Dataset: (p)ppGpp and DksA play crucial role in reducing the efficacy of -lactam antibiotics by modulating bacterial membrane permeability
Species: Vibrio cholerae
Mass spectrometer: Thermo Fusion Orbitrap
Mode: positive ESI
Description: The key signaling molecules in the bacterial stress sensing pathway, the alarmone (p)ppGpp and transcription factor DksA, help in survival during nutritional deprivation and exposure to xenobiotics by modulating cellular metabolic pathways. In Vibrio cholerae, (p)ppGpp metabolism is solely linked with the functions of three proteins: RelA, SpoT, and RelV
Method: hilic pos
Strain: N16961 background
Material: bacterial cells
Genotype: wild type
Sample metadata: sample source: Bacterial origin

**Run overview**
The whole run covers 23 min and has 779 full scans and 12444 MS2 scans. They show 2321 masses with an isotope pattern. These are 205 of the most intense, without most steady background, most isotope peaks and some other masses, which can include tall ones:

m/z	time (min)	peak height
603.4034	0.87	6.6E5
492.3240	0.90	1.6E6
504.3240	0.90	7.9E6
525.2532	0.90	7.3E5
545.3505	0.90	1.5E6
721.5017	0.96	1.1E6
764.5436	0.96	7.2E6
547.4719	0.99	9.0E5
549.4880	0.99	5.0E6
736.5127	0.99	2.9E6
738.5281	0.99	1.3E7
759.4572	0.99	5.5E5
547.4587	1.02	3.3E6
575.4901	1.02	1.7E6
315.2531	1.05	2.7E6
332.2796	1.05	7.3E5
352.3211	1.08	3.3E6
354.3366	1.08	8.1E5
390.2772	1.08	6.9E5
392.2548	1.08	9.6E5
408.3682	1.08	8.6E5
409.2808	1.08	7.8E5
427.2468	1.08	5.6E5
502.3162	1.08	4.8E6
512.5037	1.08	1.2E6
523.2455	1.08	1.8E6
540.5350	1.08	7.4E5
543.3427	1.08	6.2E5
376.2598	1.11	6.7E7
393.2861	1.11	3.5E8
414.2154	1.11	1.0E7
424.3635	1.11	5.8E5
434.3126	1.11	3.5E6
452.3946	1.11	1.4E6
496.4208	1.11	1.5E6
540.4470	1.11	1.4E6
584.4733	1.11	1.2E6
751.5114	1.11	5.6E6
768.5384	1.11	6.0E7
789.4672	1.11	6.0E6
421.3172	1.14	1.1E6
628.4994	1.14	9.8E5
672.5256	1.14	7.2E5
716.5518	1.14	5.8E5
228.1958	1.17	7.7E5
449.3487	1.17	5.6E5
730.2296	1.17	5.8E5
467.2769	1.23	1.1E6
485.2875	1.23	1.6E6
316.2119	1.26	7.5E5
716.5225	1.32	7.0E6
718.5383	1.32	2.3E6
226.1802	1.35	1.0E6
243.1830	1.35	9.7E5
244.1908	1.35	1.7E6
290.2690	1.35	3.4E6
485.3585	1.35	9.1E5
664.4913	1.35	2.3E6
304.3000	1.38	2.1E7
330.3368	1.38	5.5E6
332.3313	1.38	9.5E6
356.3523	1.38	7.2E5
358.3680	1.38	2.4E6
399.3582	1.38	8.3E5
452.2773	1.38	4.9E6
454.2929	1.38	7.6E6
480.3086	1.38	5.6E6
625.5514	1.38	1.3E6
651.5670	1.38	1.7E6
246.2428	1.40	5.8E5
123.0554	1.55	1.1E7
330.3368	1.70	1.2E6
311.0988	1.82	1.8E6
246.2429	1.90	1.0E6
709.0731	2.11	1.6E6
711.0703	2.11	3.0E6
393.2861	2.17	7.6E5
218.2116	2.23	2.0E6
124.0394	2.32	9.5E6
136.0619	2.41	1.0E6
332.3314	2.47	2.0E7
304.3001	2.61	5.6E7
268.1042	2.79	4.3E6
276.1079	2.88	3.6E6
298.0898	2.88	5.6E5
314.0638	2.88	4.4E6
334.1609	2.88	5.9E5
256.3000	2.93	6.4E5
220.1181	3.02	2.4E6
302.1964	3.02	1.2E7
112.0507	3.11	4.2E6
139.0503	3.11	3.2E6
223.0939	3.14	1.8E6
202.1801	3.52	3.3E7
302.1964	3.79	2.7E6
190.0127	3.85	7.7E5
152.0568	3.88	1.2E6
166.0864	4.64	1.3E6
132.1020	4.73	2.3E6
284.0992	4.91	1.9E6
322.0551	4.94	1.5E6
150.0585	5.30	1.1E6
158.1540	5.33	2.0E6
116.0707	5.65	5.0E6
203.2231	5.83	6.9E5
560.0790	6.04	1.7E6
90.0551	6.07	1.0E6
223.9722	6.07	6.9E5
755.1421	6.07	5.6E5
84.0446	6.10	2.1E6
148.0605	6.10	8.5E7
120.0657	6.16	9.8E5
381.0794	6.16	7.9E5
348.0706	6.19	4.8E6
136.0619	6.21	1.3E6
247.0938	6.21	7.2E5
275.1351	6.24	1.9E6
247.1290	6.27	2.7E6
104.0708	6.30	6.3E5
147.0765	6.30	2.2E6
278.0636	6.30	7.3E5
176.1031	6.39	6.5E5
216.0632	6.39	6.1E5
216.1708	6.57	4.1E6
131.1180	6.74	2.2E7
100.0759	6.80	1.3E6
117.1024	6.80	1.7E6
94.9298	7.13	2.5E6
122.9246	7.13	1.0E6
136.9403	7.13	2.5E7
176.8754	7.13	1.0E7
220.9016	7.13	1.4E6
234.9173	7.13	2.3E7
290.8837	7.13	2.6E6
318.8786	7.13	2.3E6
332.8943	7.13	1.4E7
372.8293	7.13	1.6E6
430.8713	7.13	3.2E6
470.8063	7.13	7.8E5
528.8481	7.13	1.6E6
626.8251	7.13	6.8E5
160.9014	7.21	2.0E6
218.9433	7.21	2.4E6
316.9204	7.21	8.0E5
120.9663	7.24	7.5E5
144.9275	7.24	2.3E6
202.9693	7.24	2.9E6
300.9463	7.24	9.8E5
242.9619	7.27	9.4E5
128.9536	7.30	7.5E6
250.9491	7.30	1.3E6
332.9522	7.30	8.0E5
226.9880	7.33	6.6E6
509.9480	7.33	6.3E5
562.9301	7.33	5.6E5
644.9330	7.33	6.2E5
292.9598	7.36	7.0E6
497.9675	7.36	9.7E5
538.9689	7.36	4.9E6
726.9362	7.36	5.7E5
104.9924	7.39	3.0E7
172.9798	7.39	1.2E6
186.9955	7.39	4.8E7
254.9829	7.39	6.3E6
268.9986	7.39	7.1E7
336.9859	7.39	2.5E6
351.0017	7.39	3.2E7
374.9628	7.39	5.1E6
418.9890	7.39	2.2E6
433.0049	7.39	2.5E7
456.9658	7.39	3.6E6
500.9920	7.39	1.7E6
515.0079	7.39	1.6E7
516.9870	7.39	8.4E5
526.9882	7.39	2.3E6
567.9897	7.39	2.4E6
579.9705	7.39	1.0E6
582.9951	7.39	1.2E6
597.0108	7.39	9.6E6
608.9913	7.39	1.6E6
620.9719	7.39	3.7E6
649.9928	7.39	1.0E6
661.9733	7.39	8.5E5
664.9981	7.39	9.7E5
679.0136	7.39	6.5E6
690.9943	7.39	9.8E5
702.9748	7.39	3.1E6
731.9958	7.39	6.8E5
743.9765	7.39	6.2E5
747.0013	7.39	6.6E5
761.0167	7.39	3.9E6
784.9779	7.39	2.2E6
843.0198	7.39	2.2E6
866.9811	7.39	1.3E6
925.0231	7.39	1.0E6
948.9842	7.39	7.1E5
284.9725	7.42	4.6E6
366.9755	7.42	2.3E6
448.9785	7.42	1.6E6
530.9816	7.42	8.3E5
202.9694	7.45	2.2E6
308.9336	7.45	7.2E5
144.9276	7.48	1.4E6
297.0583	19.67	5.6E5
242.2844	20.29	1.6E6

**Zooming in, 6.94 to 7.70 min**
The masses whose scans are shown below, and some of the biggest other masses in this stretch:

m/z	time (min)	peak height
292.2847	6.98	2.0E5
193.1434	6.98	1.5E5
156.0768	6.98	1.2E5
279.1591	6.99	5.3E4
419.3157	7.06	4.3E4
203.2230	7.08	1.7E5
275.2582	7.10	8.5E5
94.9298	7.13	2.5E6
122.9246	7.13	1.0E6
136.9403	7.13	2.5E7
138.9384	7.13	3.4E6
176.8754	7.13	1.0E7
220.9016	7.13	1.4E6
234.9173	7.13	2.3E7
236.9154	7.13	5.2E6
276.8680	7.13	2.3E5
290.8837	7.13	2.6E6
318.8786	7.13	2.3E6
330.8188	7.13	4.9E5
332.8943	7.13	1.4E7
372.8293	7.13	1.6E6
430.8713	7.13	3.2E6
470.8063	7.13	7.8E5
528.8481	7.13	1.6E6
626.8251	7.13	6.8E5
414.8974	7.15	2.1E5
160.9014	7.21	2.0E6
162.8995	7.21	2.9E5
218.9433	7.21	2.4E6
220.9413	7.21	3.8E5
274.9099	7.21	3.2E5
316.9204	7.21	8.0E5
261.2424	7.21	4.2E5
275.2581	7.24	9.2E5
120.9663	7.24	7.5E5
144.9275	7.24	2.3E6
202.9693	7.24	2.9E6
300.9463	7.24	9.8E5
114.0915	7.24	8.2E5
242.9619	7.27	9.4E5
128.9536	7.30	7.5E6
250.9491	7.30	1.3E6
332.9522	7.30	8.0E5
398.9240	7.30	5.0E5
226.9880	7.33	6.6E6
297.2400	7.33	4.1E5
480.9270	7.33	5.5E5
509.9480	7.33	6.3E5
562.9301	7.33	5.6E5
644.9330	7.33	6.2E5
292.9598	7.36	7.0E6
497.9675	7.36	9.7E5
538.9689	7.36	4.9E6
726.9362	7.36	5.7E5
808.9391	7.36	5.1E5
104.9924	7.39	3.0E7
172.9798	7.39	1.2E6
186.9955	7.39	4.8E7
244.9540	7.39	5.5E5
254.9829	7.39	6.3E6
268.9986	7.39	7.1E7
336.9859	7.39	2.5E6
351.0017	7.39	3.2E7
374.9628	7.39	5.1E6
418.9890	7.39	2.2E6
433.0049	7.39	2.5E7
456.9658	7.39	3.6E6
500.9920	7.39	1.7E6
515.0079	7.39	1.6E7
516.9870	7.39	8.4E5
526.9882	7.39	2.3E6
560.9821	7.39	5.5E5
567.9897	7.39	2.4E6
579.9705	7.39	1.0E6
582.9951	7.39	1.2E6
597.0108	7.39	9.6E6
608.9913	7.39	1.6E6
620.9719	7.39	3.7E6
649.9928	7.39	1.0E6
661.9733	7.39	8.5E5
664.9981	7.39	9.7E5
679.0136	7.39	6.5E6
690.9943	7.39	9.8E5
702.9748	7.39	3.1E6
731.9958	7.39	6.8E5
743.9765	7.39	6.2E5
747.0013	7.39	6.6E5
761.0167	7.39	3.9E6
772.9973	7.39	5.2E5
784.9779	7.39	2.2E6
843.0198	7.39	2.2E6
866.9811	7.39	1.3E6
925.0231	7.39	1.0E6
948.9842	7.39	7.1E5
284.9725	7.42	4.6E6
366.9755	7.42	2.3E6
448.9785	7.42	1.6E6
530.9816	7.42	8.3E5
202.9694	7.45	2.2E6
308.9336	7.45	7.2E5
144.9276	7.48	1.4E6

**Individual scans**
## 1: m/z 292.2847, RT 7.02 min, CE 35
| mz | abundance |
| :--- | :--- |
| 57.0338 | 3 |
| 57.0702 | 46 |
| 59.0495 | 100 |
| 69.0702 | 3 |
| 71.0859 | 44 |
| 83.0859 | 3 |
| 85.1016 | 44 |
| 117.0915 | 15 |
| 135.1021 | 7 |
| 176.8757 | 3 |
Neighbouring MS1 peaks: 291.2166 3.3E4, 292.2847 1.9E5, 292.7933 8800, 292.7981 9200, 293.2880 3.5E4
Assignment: Ion C16H38NO3+, likely [M+NH4]+ of C16H34O3; structure open. (p = 0.95).
Assigned peaks: m/z 57.0702 C4H9+; m/z 59.0495 C3H7O+; m/z 71.0859 C5H11+; m/z 85.1016 C6H13+; m/z 117.0915 C6H13O2+; m/z 135.1021 C6H15O3+

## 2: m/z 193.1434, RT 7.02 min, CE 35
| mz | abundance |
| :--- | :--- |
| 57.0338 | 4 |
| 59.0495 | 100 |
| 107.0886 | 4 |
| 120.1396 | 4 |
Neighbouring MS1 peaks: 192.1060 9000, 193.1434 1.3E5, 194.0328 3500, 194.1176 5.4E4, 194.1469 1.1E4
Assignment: Composition C9H21O4+; not identified further. (p = 0.97).
Assigned peaks: m/z 57.0338 C3H5O+; m/z 59.0495 C3H7O+

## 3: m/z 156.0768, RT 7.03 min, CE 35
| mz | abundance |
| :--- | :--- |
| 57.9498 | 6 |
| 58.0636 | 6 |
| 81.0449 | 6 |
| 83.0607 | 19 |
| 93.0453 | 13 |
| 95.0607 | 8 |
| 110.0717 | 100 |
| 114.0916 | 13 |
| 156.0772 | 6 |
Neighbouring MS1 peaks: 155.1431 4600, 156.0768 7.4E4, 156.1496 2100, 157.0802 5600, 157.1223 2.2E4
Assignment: C6H9N3O2, seen as [M+H]+. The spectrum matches histidine, NC(Cc1cnc[nH]1)C(=O)O (MSI level 2).
Assigned peaks: m/z 81.0449 C4H5N2+ from *Cc1cnc[nH]1; m/z 83.0607 C4H7N2+ from *Cc1cnc[nH]1; m/z 93.0453 C5H5N2+ (CH5NO2 lost); m/z 95.0607 C5H7N2+ (CH3NO2 lost); m/z 110.0717 C5H8N3+ histidine immonium; m/z 156.0772 C6H10N3O2+ (precursor)

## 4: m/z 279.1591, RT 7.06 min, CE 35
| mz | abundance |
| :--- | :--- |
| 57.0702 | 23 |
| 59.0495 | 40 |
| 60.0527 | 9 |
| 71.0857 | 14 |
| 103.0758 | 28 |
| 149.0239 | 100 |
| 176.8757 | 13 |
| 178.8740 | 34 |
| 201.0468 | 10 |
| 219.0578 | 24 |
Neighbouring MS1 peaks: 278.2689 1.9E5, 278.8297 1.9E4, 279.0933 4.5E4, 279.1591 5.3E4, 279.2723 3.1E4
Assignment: Composition C16H23O4+; not identified further. (p = 1.00). Likely class: Benzene and substituted derivatives.
Assigned peaks: m/z 57.0702 C4H9+; m/z 59.0495 C3H7O+; m/z 71.0857 C5H11+; m/z 103.0758 C5H11O2+; m/z 149.0239 C8H5O3+
Possible structures for C16H22O4 [M+H]+ (probability): Octyl hydrogen phthalate, CCCCCCCCOC(=O)c1ccccc1C(=O)O, p=0.07; Dibutyl phthalate, CCCCOC(=O)c1ccccc1C(=O)OCCCC, p=0.06; Diisobutyl phthalate, CC(C)COC(=O)c1ccccc1C(=O)OCC(C)C, p=0.04; none of these, p=0.83

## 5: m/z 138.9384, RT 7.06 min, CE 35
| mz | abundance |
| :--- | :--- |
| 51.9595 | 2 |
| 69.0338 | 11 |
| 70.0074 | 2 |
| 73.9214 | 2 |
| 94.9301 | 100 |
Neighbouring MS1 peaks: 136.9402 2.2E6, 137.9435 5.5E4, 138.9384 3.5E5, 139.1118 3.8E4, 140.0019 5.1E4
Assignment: Reads as inorganic or metal-containing ion. (p = 0.65)

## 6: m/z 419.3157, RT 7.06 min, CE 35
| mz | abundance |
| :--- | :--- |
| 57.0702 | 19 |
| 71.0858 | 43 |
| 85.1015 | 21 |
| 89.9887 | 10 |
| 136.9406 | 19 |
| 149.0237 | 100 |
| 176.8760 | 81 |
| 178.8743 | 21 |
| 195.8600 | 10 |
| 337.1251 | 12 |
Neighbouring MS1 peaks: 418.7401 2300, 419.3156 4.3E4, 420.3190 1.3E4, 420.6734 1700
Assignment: Ion C26H43O4+, likely [M+H]+ of C26H42O4; structure open. (p = 0.98).
Assigned peaks: m/z 57.0702 C4H9+; m/z 71.0858 C5H11+; m/z 85.1015 C6H13+; m/z 149.0237 C8H5O3+
Possible structures for C26H42O4 [M+H]+ (probability): Diisononyl phthalate, CC(C)CCCCCCOC(=O)c1ccccc1C(=O)OCCCCCCC(C)C, p=0.20; Dinonyl phthalate, CCCCCCCCCOC(=O)c1ccccc1C(=O)OCCCCCCCCC, p=0.07; Maxacalcitol, C=C1C(=CC=C2CCCC3(C)C2CCC3C(C)OCCC(C)(C)O)CC(O)CC1O, p=0.07; Octyl decyl phthalate, CCCCCCCCCCOC(=O)c1ccccc1C(=O)OCCCCCCCC, p=0.06; Bis(3,5,5-trimethylhexyl) phthalate, CC(CCOC(=O)c1ccccc1C(=O)OCCC(C)CC(C)(C)C)CC(C)(C)C, p=0.04; none of these, p=0.56

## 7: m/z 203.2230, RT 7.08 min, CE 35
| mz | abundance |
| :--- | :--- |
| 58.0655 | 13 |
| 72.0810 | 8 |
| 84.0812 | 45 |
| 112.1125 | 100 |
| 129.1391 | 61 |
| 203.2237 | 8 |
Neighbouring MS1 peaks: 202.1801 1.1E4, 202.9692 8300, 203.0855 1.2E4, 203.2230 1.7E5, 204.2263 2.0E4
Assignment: Putatively Spermine (C10H26N4, [M+H]+): NCCCNCCCCNCCCN.
Assigned peaks: m/z 58.0655 C3H8N+; m/z 72.0810 C4H10N+; m/z 84.0812 C5H10N+; m/z 129.1391 C7H17N2+ from *CCCCNCCCN; m/z 203.2237 C10H27N4+ (precursor)

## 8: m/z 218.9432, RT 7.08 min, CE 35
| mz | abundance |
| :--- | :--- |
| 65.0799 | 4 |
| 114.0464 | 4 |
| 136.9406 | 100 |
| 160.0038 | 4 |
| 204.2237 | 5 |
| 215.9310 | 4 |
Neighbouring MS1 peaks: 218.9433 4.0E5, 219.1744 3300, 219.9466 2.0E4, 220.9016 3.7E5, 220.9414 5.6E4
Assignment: Likely salt cluster ion: C2H6O6PNaK+. This scan alone may not settle the call. (p = 0.95)

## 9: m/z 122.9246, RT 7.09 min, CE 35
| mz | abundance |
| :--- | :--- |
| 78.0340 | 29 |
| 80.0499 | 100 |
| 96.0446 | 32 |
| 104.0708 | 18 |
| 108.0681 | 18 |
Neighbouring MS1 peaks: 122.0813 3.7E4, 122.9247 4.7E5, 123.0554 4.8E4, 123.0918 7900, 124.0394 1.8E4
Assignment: No annotation.

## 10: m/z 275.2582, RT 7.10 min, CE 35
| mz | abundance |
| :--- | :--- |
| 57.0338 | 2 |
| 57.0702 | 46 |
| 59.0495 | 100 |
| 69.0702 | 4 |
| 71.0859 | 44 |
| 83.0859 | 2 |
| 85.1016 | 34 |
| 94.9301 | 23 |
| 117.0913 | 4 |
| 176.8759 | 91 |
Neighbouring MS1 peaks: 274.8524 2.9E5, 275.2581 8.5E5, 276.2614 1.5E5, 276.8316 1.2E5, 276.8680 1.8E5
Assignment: Ion C16H35O3+, likely [M+H]+ of C16H34O3; structure open. (p = 0.94).
Assigned peaks: m/z 57.0702 C4H9+; m/z 59.0495 C3H7O+; m/z 71.0859 C5H11+; m/z 85.1016 C6H13+; m/z 117.0913 C6H13O2+
Possible structures for C16H34O3 [M+H]+ (probability): 1-(1-decoxypropan-2-yloxy)propan-2-ol, CCCCCCCCCCOCC(C)OCC(C)O, p=0.11; CC(C)CCCC(C)CCOCC(C)OCC(C)O (in silico), p=0.08; none of these, p=0.81

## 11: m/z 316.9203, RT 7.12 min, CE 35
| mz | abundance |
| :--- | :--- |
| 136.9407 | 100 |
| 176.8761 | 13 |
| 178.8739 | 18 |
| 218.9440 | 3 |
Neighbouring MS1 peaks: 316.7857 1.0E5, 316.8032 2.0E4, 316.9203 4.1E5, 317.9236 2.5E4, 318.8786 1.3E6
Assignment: Reads as inorganic or metal-containing ion. (p = 0.80)

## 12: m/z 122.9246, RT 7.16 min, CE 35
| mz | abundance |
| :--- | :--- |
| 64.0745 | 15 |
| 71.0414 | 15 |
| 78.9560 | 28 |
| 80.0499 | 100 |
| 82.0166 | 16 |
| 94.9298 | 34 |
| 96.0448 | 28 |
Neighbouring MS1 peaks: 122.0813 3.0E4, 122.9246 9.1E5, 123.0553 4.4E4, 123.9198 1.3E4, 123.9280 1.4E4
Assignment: Neutral losses: CO to 94.9298.

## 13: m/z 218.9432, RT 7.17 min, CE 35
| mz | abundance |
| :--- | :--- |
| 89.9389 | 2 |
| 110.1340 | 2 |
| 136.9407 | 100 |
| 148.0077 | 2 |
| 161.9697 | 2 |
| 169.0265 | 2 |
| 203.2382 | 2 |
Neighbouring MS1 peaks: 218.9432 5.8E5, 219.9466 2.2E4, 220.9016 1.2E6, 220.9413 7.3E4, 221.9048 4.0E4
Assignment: Reads as inorganic or metal-containing ion. (p = 0.65)

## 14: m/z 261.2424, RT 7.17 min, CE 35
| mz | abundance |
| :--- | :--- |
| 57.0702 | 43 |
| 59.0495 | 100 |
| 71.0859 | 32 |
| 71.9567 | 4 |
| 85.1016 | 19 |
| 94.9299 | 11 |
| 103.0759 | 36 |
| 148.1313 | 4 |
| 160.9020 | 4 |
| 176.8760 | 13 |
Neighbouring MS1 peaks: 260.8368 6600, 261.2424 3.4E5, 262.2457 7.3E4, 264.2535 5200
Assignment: Ion C15H33O3+, likely [M+H]+ of C15H32O3; structure open. (p = 0.95). Likely class: Organooxygen compounds.
Assigned peaks: m/z 57.0702 C4H9+; m/z 59.0495 C3H7O+; m/z 71.0859 C5H11+; m/z 85.1016 C6H13+; m/z 103.0759 C5H11O2+
Possible structures for C15H32O3 [M+H]+ (probability): 1-[2-(2-methoxyethoxy)ethoxy]decane, CCCCCCCCCCOCCOCCOC, p=0.45; none of these, p=0.55

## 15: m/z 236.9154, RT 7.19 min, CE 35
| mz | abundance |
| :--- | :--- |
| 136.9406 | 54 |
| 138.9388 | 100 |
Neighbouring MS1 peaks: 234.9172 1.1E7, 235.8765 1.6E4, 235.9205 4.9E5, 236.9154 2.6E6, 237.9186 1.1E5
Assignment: Reads as inorganic or metal-containing ion. (p = 0.80)

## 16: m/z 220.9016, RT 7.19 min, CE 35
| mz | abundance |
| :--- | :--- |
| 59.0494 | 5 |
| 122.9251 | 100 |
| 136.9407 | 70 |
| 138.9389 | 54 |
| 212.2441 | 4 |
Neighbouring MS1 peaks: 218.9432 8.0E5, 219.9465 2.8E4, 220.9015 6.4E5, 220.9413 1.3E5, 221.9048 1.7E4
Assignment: Likely salt cluster ion: CH4O6PK2+. (p = 0.95)

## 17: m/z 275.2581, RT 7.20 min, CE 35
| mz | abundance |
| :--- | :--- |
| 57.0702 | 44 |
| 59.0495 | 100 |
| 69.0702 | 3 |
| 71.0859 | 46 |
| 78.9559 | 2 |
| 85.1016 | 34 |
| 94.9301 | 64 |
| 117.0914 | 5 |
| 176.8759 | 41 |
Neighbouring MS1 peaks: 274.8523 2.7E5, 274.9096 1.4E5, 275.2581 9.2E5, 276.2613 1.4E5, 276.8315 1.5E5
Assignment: Ion C16H35O3+, likely [M+H]+ of C16H34O3; structure open. (p = 0.99).
Assigned peaks: m/z 57.0702 C4H9+; m/z 59.0495 C3H7O+; m/z 71.0859 C5H11+; m/z 85.1016 C6H13+; m/z 117.0914 C6H13O2+
Possible structures for C16H34O3 [M+H]+ (probability): 1-(1-decoxypropan-2-yloxy)propan-2-ol, CCCCCCCCCCOCC(C)OCC(C)O, p=0.17; 2-(2-decoxypropoxy)propan-1-ol, CCCCCCCCCCOC(C)COC(C)CO, p=0.04; none of these, p=0.79

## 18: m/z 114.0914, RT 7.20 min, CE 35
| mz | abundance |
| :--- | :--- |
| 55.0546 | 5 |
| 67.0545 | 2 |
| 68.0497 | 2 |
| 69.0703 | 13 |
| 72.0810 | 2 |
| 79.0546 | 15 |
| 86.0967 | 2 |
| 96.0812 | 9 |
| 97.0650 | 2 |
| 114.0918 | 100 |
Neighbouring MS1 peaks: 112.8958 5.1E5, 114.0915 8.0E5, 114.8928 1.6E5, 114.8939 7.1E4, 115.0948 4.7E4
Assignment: Composition C6H12NO+; not identified further. (p = 1.00).
Assigned peaks: m/z 55.0546 C4H7+ (C2H5NO lost); m/z 67.0545 C5H7+ (CH5NO lost); m/z 68.0497 C4H6N+ (C2H6O lost); m/z 69.0703 C5H9+ (CH3NO lost); m/z 72.0810 C4H10N+ (C2H2O lost); m/z 79.0546 C6H7+ (H2O + NH3 lost); m/z 86.0967 C5H12N+ (CO lost); m/z 96.0812 C6H10N+ (H2O lost); m/z 97.0650 C6H9O+ (NH3 lost); m/z 114.0918 C6H12NO+ (precursor)

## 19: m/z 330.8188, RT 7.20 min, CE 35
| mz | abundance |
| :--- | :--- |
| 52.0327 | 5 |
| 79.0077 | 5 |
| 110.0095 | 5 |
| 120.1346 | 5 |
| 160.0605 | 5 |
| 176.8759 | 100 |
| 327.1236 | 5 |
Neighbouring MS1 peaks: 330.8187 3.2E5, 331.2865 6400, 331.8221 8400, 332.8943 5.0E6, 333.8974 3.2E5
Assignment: Reads as inorganic or metal-containing ion. This scan alone may not settle the call. (p = 0.78)

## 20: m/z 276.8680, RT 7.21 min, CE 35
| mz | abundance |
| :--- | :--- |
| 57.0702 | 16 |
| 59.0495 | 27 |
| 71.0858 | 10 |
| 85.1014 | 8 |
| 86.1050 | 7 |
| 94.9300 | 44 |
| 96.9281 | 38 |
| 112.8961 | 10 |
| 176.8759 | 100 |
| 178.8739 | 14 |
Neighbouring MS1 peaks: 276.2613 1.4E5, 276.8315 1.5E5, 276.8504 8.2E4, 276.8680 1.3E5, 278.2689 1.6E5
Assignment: Fragments with one fitting formula: 71.0858 C5H11+, 59.0495 C3H7O+, 57.0702 C4H9+. The spectrum may be mixed.

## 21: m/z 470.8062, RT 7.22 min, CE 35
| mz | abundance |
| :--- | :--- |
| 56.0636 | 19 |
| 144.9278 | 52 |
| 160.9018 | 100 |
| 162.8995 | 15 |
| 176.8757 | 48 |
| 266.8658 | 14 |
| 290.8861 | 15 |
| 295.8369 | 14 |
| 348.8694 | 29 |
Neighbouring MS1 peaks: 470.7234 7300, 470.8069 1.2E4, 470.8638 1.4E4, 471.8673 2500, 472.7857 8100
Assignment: Reads as inorganic or metal-containing ion. (p = 0.80) The spectrum may be mixed.

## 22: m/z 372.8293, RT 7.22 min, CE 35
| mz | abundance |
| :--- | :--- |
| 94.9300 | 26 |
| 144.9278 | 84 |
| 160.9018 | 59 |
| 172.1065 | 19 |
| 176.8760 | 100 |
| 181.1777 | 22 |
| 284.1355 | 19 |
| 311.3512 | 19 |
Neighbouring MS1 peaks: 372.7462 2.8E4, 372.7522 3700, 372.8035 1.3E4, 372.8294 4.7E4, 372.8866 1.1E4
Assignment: Reads as inorganic or metal-containing ion. (p = 0.80) The spectrum may be mixed.

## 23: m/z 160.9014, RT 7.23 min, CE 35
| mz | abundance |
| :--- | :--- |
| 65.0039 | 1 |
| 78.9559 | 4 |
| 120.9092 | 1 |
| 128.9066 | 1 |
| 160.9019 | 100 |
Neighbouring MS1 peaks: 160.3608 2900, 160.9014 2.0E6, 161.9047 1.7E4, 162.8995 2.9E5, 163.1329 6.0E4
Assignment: Reads as inorganic or metal-containing ion. (p = 0.65)

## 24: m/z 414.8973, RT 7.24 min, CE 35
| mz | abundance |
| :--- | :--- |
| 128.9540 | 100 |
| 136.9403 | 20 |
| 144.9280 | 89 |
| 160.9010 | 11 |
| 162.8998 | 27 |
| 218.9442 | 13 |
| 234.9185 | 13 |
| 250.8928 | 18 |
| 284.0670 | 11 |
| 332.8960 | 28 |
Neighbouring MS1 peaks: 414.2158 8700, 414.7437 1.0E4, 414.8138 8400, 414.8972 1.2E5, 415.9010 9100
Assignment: Reads as inorganic or metal-containing ion. (p = 0.80)

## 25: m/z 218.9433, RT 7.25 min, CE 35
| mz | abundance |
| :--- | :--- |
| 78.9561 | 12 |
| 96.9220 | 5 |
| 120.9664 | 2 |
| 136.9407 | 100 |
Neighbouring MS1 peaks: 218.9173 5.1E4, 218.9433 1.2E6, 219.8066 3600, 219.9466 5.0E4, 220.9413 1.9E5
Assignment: Reads as inorganic or metal-containing ion. (p = 0.80)

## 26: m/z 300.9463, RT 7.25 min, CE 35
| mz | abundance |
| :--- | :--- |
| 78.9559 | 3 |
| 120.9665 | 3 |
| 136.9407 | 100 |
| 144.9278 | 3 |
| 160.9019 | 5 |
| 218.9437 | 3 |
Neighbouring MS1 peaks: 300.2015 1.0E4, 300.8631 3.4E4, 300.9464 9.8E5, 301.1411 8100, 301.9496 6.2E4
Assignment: Likely salt cluster ion: C6H9O6Na2K2+. (p = 0.97)

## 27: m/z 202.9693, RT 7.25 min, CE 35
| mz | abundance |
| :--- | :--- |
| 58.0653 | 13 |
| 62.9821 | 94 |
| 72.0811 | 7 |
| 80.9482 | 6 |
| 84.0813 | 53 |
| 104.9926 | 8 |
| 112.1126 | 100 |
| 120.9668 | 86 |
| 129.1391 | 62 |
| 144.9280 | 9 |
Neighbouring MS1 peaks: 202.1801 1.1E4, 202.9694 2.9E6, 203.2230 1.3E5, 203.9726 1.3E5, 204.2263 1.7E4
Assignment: Likely salt cluster ion: C4H6O4Na2K+. (p = 0.95)

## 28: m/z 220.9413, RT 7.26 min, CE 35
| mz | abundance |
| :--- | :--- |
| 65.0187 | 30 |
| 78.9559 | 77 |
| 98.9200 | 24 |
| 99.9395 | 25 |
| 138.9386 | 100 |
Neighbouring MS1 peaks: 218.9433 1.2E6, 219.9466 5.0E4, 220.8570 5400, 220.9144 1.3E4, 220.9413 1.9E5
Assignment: Reads as inorganic or metal-containing ion. (p = 0.65)

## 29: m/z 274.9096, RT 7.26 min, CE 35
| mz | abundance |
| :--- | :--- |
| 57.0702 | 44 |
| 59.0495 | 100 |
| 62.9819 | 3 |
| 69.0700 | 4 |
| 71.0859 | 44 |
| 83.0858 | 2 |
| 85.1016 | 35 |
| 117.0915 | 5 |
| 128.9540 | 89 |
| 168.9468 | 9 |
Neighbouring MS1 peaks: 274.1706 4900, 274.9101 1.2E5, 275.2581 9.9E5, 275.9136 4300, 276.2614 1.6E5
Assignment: Fragments with one fitting formula: 71.0859 C5H11+, 59.0495 C3H7O+, 57.0702 C4H9+. The spectrum may be mixed.

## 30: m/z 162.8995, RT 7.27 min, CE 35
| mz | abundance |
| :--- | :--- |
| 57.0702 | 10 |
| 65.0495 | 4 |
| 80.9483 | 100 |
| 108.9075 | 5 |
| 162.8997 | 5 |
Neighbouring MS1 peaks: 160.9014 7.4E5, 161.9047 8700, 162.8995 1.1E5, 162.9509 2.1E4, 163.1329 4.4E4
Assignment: Reads as inorganic or metal-containing ion. (p = 0.65)

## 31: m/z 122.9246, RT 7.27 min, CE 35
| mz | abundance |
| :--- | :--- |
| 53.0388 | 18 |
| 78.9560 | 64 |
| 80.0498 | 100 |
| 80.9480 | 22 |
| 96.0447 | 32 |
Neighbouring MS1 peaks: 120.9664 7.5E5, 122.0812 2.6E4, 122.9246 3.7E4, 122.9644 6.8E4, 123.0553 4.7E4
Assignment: No annotation. The spectrum may be mixed.

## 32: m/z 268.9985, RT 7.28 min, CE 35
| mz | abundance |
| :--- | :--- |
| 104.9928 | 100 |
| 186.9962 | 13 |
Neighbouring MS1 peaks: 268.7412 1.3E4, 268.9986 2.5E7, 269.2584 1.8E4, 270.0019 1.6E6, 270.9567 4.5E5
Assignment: Likely salt cluster ion: C6H9O6Na4+. (p = 0.97)

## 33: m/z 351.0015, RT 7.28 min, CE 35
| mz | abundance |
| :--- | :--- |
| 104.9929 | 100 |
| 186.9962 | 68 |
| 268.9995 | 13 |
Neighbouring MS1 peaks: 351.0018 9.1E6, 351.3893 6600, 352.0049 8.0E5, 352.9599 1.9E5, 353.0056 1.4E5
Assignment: Likely salt cluster ion: C8H12O8Na5+. (p = 0.97)

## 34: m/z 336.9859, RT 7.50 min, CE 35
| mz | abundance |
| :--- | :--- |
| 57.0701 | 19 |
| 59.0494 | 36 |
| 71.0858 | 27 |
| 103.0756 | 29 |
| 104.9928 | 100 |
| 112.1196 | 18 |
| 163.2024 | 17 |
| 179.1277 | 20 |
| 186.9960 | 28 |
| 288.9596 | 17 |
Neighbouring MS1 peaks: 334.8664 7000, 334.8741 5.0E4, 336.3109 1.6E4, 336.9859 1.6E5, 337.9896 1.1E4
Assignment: Fragments with one fitting formula: 103.0756 C5H11O2+, 71.0858 C5H11+, 59.0494 C3H7O+, 57.0701 C4H9+.

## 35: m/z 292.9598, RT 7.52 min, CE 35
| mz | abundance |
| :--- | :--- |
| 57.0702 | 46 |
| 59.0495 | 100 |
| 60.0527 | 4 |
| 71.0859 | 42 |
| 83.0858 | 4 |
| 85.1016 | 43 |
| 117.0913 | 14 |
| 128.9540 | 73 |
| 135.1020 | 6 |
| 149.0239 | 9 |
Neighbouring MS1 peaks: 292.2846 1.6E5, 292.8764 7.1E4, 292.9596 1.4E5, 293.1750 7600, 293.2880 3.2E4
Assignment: Fragments with one fitting formula: 85.1016 C6H13+, 71.0859 C5H11+, 59.0495 C3H7O+, 57.0702 C4H9+. The spectrum may be mixed.

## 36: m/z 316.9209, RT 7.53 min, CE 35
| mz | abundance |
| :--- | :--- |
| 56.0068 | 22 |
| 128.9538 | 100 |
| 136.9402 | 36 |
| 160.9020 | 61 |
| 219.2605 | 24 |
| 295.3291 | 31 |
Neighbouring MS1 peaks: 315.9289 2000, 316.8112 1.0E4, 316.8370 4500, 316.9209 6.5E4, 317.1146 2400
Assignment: Reads as inorganic or metal-containing ion. (p = 0.65)

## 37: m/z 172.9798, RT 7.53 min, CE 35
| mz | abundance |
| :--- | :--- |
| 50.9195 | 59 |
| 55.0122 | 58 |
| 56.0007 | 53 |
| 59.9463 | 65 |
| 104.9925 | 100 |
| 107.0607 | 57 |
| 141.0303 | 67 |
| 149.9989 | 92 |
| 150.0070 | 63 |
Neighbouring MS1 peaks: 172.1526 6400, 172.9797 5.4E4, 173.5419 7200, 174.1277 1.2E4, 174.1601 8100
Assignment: Likely salt cluster ion: C3H4O4Na3+. This scan alone may not settle the call. (p = 0.95)

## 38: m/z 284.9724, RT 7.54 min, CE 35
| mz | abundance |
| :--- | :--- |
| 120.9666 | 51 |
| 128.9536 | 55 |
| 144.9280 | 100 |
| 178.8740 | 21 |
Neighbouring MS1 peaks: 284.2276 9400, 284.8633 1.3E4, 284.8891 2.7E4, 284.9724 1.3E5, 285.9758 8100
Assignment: Reads as inorganic or metal-containing ion. This scan alone may not settle the call. (p = 0.78)

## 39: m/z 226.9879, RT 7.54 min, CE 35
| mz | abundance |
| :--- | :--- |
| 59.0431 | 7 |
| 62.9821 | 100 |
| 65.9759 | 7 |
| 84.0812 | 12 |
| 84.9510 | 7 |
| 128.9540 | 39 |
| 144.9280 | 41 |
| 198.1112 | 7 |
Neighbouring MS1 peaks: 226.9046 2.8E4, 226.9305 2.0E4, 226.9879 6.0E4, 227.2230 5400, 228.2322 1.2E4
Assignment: Likely salt cluster ion: C4H7O5Na4+. This scan alone may not settle the call. (p = 0.95) The spectrum may be mixed.

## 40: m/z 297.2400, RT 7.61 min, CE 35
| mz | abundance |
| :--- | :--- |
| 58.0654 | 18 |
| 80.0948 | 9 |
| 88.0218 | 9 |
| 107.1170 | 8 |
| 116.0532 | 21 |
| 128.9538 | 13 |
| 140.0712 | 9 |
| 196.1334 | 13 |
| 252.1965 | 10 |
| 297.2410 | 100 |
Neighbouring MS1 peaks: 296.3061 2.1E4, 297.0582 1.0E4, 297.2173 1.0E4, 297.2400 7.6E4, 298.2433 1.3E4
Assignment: Composition C16H34NaO3+; not identified further. This ion alone may not settle the call.

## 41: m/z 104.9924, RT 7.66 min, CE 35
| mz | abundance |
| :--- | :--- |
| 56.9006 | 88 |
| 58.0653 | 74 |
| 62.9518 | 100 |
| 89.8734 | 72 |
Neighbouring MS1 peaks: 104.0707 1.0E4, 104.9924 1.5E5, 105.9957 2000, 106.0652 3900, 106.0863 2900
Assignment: Reads as inorganic or metal-containing ion. (p = 0.65)

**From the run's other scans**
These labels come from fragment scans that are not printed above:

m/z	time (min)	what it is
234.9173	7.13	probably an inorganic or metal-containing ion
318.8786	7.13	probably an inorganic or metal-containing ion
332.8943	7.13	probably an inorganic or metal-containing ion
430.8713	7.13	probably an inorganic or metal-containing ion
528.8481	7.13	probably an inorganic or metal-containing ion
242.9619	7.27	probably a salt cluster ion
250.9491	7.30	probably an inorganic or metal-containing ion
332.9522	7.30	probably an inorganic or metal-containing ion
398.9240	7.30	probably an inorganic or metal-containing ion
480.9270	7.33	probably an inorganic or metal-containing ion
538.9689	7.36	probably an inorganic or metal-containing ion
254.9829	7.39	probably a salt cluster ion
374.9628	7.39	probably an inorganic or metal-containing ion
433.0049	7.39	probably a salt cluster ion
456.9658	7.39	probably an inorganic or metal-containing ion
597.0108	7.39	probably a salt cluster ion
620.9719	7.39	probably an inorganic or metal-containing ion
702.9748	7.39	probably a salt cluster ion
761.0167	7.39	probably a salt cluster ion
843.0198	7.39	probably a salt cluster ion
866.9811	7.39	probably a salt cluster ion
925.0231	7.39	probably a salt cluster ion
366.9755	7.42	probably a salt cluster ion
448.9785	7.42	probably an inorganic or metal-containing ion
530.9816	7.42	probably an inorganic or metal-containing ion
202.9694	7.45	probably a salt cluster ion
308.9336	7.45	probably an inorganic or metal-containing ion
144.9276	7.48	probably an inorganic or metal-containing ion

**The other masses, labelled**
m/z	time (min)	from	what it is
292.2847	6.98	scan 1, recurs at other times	probably C16H34O3 [M+NH4]+ (perhaps background, or a peak's tail)
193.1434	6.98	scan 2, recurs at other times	C9H21O4+ (perhaps background, or a peak's tail)
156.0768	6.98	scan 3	putatively histidine, C6H9N3O2 [M+H]+
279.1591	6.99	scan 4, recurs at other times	C16H23O4+ (perhaps background, or a peak's tail)
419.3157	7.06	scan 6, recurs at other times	probably C26H42O4 [M+H]+ (perhaps background, or a peak's tail)
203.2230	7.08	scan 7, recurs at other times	putatively Spermine, C10H26N4 [M+H]+ (perhaps background, or a peak's tail)
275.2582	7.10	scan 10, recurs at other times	probably C16H34O3 [M+H]+ (perhaps background, or a peak's tail)
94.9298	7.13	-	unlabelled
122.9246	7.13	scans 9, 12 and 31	unlabelled
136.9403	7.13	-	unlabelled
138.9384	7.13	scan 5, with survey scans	probably an isotope peak of 136.9403
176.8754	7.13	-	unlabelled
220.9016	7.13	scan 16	probably a salt cluster ion
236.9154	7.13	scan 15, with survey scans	probably an isotope peak of 234.9173
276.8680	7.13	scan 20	unlabelled
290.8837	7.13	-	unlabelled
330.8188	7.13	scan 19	probably an inorganic or metal-containing ion
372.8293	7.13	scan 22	probably an inorganic or metal-containing ion
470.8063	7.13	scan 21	probably an inorganic or metal-containing ion
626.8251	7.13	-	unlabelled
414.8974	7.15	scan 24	probably an inorganic or metal-containing ion
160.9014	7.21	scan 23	probably an inorganic or metal-containing ion
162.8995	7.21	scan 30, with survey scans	probably an isotope peak of 160.9014
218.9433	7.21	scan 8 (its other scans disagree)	probably a salt cluster ion
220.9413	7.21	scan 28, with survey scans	probably an isotope peak of 218.9433
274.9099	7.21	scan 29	unlabelled
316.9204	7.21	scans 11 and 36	probably an inorganic or metal-containing ion
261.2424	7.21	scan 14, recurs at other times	probably C15H32O3 [M+H]+ (perhaps background, or a peak's tail)
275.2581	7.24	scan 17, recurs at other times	probably C16H34O3 [M+H]+ (perhaps background, or a peak's tail)
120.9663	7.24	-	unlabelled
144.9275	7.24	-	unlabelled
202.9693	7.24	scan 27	probably a salt cluster ion
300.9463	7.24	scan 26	probably a salt cluster ion
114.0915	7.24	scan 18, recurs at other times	C6H12NO+ (perhaps background, or a peak's tail)
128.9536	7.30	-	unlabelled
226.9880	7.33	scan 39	probably a salt cluster ion
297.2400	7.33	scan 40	probably C16H34NaO3+
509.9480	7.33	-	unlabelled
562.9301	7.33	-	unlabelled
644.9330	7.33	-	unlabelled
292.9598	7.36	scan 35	unlabelled
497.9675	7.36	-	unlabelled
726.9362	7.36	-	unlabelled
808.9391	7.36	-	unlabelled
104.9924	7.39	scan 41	probably an inorganic or metal-containing ion
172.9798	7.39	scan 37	probably a salt cluster ion
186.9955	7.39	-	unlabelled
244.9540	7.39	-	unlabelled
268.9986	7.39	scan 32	probably a salt cluster ion
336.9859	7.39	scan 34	unlabelled
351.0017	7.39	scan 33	probably a salt cluster ion
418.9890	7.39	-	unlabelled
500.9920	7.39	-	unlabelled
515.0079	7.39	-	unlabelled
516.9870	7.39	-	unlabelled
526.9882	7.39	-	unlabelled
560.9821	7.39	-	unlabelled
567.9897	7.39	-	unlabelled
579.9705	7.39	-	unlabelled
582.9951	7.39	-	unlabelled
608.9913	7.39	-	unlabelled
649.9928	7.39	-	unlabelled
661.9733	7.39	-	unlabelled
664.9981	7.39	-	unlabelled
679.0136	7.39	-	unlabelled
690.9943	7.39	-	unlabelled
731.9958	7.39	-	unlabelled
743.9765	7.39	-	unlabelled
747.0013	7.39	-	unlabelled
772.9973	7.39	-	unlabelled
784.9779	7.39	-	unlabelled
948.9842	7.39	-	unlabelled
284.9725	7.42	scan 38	probably an inorganic or metal-containing ion